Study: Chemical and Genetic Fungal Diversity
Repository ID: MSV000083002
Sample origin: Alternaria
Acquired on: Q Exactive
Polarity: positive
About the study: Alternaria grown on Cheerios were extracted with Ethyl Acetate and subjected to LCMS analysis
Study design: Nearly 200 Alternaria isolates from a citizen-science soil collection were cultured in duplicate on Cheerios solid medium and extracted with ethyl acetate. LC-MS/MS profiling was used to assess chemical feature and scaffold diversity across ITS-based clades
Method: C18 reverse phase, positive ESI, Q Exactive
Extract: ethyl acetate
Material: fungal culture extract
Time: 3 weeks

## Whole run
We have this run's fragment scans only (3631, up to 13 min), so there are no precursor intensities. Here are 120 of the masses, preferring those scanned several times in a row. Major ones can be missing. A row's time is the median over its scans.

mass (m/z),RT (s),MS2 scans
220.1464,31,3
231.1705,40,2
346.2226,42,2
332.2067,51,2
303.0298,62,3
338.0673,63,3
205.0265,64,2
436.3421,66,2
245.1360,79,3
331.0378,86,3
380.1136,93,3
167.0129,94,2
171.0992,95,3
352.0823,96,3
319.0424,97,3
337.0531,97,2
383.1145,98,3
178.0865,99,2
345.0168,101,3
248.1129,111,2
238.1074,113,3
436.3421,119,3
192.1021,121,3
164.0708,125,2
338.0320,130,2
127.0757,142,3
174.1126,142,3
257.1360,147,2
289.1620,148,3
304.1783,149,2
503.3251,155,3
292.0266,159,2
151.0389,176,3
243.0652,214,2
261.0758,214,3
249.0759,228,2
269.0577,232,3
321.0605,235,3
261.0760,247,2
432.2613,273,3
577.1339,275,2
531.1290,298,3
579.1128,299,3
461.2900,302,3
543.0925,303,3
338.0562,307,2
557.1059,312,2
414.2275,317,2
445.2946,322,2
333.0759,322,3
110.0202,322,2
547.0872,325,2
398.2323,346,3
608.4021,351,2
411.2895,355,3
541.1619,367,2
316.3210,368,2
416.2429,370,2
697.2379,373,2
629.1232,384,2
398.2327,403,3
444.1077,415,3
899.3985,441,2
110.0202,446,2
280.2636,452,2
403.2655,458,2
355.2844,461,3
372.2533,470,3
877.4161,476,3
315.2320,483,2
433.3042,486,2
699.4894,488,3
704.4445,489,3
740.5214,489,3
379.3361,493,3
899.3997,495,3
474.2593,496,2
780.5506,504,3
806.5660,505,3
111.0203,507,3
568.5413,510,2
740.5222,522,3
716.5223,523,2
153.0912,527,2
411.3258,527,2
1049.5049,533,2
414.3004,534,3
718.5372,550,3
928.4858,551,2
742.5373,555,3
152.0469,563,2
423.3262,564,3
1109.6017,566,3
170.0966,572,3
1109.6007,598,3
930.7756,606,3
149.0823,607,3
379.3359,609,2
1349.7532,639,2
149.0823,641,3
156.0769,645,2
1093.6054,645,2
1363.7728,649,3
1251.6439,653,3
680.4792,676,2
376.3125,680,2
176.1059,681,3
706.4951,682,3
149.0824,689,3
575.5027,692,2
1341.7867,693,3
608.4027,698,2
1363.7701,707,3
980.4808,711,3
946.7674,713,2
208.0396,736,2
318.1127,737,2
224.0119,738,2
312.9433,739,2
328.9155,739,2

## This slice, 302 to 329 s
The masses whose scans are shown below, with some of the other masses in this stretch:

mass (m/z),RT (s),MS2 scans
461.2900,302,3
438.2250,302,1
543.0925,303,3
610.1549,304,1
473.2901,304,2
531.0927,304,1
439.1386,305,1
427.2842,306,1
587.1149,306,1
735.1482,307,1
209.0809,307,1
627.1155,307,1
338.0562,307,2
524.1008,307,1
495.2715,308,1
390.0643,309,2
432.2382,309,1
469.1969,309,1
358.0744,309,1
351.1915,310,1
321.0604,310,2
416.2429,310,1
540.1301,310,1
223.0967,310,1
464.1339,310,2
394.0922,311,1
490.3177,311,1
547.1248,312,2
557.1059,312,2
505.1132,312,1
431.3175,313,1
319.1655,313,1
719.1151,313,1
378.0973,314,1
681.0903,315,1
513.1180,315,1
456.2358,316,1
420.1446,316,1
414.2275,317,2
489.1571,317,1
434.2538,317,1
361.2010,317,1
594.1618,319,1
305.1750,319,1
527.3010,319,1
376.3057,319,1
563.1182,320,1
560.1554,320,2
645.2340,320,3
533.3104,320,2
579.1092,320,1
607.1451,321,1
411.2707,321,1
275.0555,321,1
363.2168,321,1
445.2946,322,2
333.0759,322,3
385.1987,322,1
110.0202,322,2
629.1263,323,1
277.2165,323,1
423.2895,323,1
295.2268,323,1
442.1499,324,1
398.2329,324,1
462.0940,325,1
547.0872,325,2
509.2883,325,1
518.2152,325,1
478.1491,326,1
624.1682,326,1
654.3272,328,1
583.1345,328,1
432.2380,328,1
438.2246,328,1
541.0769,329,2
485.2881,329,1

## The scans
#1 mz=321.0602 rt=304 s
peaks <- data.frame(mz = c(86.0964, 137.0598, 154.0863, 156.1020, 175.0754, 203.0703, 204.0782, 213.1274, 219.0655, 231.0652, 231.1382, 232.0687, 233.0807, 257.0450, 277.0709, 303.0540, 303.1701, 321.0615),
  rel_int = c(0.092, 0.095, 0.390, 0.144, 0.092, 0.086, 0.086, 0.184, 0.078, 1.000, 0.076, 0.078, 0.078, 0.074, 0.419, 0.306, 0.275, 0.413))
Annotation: C15H13O8+; most likely C15H12O8 as [M+H]+. No structure assigned.

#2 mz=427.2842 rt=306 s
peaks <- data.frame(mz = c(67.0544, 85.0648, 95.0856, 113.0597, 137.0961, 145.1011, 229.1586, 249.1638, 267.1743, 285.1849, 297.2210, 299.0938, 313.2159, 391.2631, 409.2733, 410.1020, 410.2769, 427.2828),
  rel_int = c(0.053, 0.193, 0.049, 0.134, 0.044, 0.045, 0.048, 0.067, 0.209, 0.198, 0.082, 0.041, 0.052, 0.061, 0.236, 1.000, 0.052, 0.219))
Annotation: Neutral losses: H2O to 409.2733. Ion formula C27H39O4+; adduct and structure open.

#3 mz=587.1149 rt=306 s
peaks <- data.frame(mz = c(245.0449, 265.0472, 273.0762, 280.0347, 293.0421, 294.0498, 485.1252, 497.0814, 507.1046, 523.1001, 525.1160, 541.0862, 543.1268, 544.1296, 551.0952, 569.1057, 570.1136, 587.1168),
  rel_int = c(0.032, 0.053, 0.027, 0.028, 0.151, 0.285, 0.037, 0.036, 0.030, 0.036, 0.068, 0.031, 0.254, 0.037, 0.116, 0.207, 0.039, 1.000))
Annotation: C29H24NaO12+; most likely C29H24O12 as [M+Na]+. No structure assigned.

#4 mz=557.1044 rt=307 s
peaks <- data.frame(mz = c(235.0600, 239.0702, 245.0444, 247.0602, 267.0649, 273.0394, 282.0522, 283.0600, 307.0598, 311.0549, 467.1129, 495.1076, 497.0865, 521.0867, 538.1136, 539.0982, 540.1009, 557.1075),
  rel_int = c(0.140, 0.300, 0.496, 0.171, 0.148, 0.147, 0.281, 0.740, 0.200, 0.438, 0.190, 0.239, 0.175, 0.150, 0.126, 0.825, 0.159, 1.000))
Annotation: Ion formula probably C28H22NaO11+. Another ion of the same compound would help confirm this.

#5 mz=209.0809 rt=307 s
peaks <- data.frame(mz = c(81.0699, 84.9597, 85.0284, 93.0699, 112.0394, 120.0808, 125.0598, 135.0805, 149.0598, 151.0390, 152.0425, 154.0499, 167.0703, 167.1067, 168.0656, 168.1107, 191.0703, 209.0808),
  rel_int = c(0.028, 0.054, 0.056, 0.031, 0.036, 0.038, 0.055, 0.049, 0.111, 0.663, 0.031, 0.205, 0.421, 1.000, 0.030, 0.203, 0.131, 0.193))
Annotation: Neutral losses: H2O to 191.0703, C2H2O to 167.0703, C2H4O2 to 149.0598. Ion formula probably C11H13O4+.

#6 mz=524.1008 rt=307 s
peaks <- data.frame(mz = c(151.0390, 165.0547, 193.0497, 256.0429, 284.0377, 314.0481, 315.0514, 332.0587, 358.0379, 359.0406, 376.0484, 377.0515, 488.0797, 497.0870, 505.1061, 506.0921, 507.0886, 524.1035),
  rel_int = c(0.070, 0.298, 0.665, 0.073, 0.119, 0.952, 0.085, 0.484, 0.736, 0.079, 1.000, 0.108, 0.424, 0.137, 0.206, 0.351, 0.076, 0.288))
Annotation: Neutral losses: 2 H2O to 488.0797. Ranked ion formulas (unconfirmed): C26H22NO9S+ 0.63. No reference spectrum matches.

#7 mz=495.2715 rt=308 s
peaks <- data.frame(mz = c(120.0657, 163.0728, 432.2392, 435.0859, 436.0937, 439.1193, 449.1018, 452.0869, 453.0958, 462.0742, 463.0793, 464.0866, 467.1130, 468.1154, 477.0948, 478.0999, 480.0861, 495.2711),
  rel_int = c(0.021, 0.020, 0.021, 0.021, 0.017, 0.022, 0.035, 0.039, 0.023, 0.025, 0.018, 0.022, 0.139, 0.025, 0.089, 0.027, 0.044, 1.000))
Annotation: Ion formula C28H40NaO6+; adduct and structure open. This scan alone may not settle the call.

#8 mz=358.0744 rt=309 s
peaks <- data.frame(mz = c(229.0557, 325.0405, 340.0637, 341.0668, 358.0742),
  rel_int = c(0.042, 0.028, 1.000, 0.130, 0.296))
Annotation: Neutral losses: H2O to 340.0637. Ranked ion formulas (unconfirmed): C18H16NO5S+ 0.88. The first would be C18H15NO5S as [M+H]+. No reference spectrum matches.

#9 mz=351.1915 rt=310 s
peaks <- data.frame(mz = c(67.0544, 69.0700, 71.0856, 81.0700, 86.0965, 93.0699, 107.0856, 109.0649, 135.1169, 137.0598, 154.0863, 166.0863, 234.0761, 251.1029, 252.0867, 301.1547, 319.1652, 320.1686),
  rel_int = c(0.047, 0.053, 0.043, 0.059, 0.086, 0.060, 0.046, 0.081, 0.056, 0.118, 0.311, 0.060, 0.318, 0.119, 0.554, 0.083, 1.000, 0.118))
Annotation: Neutral losses: CH4O to 319.1652. Fragments with one fitting formula: 154.0863 C8H12NO2+, 137.0598 C8H9O2+, 109.0649 C7H9O+, 93.0699 C7H9+, 86.0965 C5H12N+. Ranked ion formulas (unconfirmed): C18H27N2O5+ 0.62. The first would be C18H26N2O5 as [M+H]+. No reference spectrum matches.

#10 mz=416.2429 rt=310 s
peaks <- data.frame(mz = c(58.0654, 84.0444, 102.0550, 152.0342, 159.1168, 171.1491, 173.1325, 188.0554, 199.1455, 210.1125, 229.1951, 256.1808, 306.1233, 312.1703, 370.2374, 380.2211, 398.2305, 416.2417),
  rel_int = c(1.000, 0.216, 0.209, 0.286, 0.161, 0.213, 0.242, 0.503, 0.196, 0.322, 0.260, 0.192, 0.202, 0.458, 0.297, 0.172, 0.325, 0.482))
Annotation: Neutral losses: 2 H2O to 380.2211, CH2O2 to 370.2374. C24H34NO5+; most likely C24H33NO5 as [M+H]+. No structure assigned. This scan alone may not settle the call.

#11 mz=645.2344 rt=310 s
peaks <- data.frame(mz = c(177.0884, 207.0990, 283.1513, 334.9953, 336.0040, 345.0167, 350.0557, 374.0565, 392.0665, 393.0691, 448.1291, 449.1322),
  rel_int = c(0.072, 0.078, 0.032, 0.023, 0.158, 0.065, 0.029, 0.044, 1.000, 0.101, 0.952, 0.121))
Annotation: Ion formula probably C33H39O13+. The selected precursor is its M+2 isotope peak.

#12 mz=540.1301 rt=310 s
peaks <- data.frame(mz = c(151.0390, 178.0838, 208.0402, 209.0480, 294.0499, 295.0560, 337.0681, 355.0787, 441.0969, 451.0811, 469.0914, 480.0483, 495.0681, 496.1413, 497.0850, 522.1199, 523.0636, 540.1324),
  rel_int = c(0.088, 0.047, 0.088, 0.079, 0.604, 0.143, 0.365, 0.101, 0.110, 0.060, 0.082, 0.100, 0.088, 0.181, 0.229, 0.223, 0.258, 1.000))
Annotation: Neutral losses: H2O to 522.1199, CO2 to 496.1413. No formula scored well. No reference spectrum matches.

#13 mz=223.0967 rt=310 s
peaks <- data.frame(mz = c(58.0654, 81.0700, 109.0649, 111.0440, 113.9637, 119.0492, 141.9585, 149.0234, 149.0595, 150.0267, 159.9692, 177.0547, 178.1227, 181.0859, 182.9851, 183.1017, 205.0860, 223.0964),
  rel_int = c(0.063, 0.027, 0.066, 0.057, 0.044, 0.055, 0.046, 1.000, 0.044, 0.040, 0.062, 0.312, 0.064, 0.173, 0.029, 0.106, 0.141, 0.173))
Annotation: Neutral losses: H2O to 205.0860, C2H2O to 181.0859, C2H6O to 177.0547. Tentatively Diethyl phthalate, CCOC(=O)c1ccccc1C(=O)OCC (C12H14O4, [M+H]+).
Chance of each structure for C12H14O4 [M+H]+: Diethyl phthalate, CCOC(=O)c1ccccc1C(=O)OCC 0.66; not listed 0.34

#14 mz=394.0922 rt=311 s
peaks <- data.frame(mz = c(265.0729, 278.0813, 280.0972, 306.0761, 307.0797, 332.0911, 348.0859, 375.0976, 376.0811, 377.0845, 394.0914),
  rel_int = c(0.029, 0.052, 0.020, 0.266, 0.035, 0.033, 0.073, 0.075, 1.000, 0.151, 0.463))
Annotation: Formula only (level 4): C21H15NO7, [M+H]+.

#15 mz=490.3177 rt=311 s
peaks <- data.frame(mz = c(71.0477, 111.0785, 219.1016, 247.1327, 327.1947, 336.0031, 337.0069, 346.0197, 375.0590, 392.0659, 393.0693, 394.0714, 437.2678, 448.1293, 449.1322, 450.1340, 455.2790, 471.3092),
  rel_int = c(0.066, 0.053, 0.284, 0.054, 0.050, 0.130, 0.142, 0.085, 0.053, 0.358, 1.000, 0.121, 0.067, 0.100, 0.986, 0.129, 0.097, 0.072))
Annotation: Ion formula probably C28H44NO6+. This scan alone may not settle the call. Some main peaks are unassigned, so the spectrum may be mixed.

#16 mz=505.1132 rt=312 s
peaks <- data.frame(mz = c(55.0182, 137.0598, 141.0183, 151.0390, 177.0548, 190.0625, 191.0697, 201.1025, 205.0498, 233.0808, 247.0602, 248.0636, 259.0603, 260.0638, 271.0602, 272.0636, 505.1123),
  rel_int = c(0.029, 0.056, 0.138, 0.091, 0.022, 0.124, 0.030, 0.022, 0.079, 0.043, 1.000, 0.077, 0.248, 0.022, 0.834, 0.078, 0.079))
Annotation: Ion formula probably C27H21O10+.
Chance of each structure for C27H20O10 [M+H]+: O=c1oc(C=Cc2ccc(O)c(O)c2)cc(O)c1Cc1c(O)cc(C=Cc2ccc(O)c(O)c2)oc1=O 0.24; not listed 0.76

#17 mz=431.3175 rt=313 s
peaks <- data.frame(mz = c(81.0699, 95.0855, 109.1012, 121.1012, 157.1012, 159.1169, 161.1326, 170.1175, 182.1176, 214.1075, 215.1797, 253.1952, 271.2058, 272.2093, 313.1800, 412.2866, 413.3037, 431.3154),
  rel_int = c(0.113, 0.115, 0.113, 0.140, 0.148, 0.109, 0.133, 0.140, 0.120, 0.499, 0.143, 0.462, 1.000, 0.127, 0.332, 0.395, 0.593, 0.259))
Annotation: Ion formula probably C27H43O4+. This scan alone may not settle the call.

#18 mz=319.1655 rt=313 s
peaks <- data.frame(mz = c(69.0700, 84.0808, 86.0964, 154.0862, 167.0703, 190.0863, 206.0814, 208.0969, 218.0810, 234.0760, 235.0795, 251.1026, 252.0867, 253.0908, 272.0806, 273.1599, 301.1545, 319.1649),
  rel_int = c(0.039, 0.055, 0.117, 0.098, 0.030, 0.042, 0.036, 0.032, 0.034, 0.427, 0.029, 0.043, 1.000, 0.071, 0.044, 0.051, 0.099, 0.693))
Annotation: C17H23N2O4+; most likely C17H22N2O4 as [M+H]+. No structure assigned.

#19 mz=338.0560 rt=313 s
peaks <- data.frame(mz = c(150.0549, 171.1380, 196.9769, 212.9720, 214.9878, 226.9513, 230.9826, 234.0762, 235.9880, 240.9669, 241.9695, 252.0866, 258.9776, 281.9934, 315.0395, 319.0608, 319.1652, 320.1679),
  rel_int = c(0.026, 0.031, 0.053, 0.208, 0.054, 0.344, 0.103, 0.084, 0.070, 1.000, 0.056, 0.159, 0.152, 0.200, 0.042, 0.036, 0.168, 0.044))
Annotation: Likely inorganic or metal-containing ion.

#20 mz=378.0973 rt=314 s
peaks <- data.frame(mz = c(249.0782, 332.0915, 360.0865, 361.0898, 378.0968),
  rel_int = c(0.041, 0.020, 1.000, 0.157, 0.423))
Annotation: Level 4: C21H15NO6 | [M+H]+.

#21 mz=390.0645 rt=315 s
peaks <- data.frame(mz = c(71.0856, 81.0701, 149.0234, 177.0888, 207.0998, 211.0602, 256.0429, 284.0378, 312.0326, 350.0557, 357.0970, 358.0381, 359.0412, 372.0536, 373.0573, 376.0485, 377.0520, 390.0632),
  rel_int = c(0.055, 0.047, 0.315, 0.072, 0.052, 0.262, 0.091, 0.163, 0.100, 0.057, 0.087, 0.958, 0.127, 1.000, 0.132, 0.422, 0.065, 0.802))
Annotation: Neutral losses: H2O to 372.0536, CH4O to 358.0381. C18H16NO7S+; most likely C18H15NO7S as [M+H]+. No structure assigned.

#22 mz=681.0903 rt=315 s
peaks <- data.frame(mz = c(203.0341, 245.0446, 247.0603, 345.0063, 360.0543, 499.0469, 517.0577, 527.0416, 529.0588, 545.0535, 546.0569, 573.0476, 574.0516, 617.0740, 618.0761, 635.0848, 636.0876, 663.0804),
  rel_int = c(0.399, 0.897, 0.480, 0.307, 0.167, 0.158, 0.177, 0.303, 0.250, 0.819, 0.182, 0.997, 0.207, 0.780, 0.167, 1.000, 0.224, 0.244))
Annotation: Ion C23H16F3N10O12+; neutral C23H15F3N10O12, RDBE 20; structure open.

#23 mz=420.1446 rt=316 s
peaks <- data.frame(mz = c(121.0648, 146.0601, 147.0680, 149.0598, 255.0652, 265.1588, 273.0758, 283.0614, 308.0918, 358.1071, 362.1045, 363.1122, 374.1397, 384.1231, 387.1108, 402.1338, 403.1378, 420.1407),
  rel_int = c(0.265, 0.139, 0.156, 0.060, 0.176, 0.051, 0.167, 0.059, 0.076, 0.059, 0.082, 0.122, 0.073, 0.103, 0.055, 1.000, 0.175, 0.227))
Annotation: C24H22NO6+; most likely C24H21NO6 as [M+H]+. No structure assigned.

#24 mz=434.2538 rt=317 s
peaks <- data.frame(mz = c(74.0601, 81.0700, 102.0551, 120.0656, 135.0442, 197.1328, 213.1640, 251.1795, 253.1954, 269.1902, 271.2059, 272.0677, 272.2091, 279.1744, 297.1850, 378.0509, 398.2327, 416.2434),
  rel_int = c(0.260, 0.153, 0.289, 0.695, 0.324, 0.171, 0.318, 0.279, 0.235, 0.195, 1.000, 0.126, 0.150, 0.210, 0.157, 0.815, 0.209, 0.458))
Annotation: Neutral losses: H2O to 416.2434, 2 H2O to 398.2327. C24H36NO6+; most likely C24H35NO6 as [M+H]+. No structure assigned.

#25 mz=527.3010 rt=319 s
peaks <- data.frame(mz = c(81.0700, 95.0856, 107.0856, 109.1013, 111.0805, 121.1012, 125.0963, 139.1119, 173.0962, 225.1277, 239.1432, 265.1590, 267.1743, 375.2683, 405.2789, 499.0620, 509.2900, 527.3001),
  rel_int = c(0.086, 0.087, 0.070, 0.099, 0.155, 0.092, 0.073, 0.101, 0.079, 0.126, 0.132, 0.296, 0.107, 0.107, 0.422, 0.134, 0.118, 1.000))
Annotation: Neutral losses: H2O to 509.2900. Fragments with one fitting formula: 139.1119 C9H15O+, 121.1012 C9H13+, 111.0805 C7H11O+, 109.1013 C8H13+, 95.0856 C7H11+. Ranked ion formulas (unconfirmed): C31H43O7+ 0.89. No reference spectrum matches.

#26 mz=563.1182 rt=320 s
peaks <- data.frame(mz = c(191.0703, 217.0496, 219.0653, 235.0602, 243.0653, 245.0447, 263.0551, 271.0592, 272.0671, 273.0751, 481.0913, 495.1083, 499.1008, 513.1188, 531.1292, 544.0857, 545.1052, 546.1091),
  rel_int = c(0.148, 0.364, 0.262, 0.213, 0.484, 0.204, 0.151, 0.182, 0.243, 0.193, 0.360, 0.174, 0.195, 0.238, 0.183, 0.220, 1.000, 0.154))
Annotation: C29H23O12+; most likely C29H22O12 as [M+H]+. No structure assigned.

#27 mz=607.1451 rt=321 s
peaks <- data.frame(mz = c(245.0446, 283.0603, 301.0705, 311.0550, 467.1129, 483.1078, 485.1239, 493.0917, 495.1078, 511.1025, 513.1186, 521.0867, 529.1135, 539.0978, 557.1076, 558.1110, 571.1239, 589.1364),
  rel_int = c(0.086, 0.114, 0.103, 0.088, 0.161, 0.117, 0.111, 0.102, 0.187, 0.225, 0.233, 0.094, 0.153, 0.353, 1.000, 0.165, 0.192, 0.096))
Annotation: C31H27O13+; most likely C31H26O13 as [M+H]+. No structure assigned.

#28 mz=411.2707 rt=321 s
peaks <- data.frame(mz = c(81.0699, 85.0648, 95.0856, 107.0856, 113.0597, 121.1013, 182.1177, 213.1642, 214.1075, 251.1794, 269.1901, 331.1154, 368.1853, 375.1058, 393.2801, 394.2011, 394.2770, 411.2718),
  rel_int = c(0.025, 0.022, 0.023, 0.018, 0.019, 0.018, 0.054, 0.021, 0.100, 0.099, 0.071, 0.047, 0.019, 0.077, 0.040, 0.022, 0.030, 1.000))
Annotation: Fragments with one fitting formula: 121.1013 C9H13+, 113.0597 C6H9O2+, 95.0856 C7H11+, 85.0648 C5H9O+, 81.0699 C6H9+. No formula scored well. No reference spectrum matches.

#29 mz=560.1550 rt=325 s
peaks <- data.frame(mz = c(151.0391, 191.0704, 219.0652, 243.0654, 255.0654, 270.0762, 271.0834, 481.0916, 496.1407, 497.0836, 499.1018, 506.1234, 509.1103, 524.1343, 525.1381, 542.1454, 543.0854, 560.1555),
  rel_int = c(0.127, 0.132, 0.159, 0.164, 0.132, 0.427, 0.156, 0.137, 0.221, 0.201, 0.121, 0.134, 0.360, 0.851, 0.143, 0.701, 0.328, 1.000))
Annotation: Ion formula C30H26NO10+; adduct and structure open. Likely class: Benzoxazines.

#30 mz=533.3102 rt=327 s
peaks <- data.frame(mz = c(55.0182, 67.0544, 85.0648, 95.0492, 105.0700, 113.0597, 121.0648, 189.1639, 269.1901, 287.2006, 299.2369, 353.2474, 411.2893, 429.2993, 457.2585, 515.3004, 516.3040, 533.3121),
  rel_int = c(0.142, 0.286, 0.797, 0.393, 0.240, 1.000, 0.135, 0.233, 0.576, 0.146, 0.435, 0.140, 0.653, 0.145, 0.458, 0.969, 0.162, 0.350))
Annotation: Ion formula C30H45O8+; adduct and structure open.

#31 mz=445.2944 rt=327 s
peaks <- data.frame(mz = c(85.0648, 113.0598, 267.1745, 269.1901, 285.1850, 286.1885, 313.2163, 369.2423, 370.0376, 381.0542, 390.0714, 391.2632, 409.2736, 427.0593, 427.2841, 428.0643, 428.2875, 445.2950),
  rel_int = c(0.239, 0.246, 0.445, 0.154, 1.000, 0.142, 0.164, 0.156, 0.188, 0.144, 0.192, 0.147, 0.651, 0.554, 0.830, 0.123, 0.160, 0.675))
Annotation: Ion formula C27H41O5+; adduct and structure open.

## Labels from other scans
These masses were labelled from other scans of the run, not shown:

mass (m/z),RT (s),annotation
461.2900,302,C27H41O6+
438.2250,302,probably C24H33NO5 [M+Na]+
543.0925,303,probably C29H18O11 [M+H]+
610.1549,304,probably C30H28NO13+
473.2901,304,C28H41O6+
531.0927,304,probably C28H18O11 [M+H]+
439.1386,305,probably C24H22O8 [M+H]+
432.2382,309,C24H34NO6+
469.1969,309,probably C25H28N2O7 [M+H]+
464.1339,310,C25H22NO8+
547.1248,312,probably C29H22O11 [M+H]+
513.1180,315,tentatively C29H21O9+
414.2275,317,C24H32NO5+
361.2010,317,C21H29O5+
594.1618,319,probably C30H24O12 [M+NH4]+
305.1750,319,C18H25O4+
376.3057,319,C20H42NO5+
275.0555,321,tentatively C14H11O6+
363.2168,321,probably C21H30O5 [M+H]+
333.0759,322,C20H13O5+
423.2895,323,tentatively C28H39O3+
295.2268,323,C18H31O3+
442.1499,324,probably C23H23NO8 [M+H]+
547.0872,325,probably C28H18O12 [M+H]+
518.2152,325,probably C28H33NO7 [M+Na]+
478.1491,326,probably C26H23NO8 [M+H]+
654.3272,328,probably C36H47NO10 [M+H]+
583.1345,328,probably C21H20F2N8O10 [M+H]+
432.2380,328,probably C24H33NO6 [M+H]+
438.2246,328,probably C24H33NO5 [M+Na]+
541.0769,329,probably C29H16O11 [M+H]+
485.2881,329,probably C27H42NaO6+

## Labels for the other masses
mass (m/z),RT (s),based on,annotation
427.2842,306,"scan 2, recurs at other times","probably C27H39O4+ (perhaps background, or a peak's tail)"
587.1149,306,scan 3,probably C29H24O12 [M+Na]+
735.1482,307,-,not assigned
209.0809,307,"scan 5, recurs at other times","tentatively C11H13O4+ (perhaps background, or a peak's tail)"
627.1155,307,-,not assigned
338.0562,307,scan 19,probably an inorganic or metal-containing ion
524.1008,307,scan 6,not assigned
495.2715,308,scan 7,probably C28H40NaO6+
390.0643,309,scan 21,probably C18H15NO7S [M+H]+
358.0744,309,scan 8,not assigned
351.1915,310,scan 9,not assigned
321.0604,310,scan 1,probably C15H12O8 [M+H]+
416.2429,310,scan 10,probably C24H33NO5 [M+H]+
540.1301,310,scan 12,not assigned
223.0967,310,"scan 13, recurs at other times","tentatively Diethyl phthalate, C12H14O4 [M+H]+, usually a lab contaminant (perhaps background, or a peak's tail)"
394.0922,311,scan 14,probably C21H15NO7 [M+H]+
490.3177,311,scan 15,tentatively C28H44NO6+ (the spectrum may be mixed)
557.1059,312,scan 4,tentatively C28H22NaO11+
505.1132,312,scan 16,tentatively C27H21O10+
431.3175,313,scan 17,tentatively C27H43O4+
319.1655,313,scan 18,probably C17H22N2O4 [M+H]+
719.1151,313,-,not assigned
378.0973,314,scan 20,probably C21H15NO6 [M+H]+
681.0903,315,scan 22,C23H16F3N10O12+
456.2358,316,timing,probably [M+Na]+ of the molecule that gives 434.2538 (C24H35NO6)
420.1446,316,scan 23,probably C24H21NO6 [M+H]+
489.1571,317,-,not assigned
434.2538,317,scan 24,probably C24H35NO6 [M+H]+
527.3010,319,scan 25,not assigned
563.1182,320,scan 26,probably C29H22O12 [M+H]+
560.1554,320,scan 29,C30H26NO10+
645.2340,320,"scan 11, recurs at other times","perhaps an isotope peak of C33H39O13+ (perhaps background, or a peak's tail)"
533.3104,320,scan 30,C30H45O8+
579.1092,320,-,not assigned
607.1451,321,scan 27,probably C31H26O13 [M+H]+
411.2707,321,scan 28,not assigned
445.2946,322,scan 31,C27H41O5+
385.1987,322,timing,probably [M+Na]+ of the molecule that gives 363.2168 (C21H30O5)
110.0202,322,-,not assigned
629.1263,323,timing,probably [M+Na]+ of the molecule that gives 607.1451 (C31H26O13)
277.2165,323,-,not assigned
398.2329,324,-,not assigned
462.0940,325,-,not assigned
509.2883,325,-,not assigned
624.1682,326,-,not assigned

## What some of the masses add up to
- At 317 s, 2 masses probably come from one molecule, C24H35NO6: 434.2538 [M+H]+ and 456.2358 [M+Na]+.
- At 321 s, 2 masses probably come from one molecule, C31H26O13: 607.1451 [M+H]+ and 629.1263 [M+Na]+.
- At 321 s, 2 masses probably come from one molecule, C21H30O5: 363.2168 [M+H]+ and 385.1987 [M+Na]+.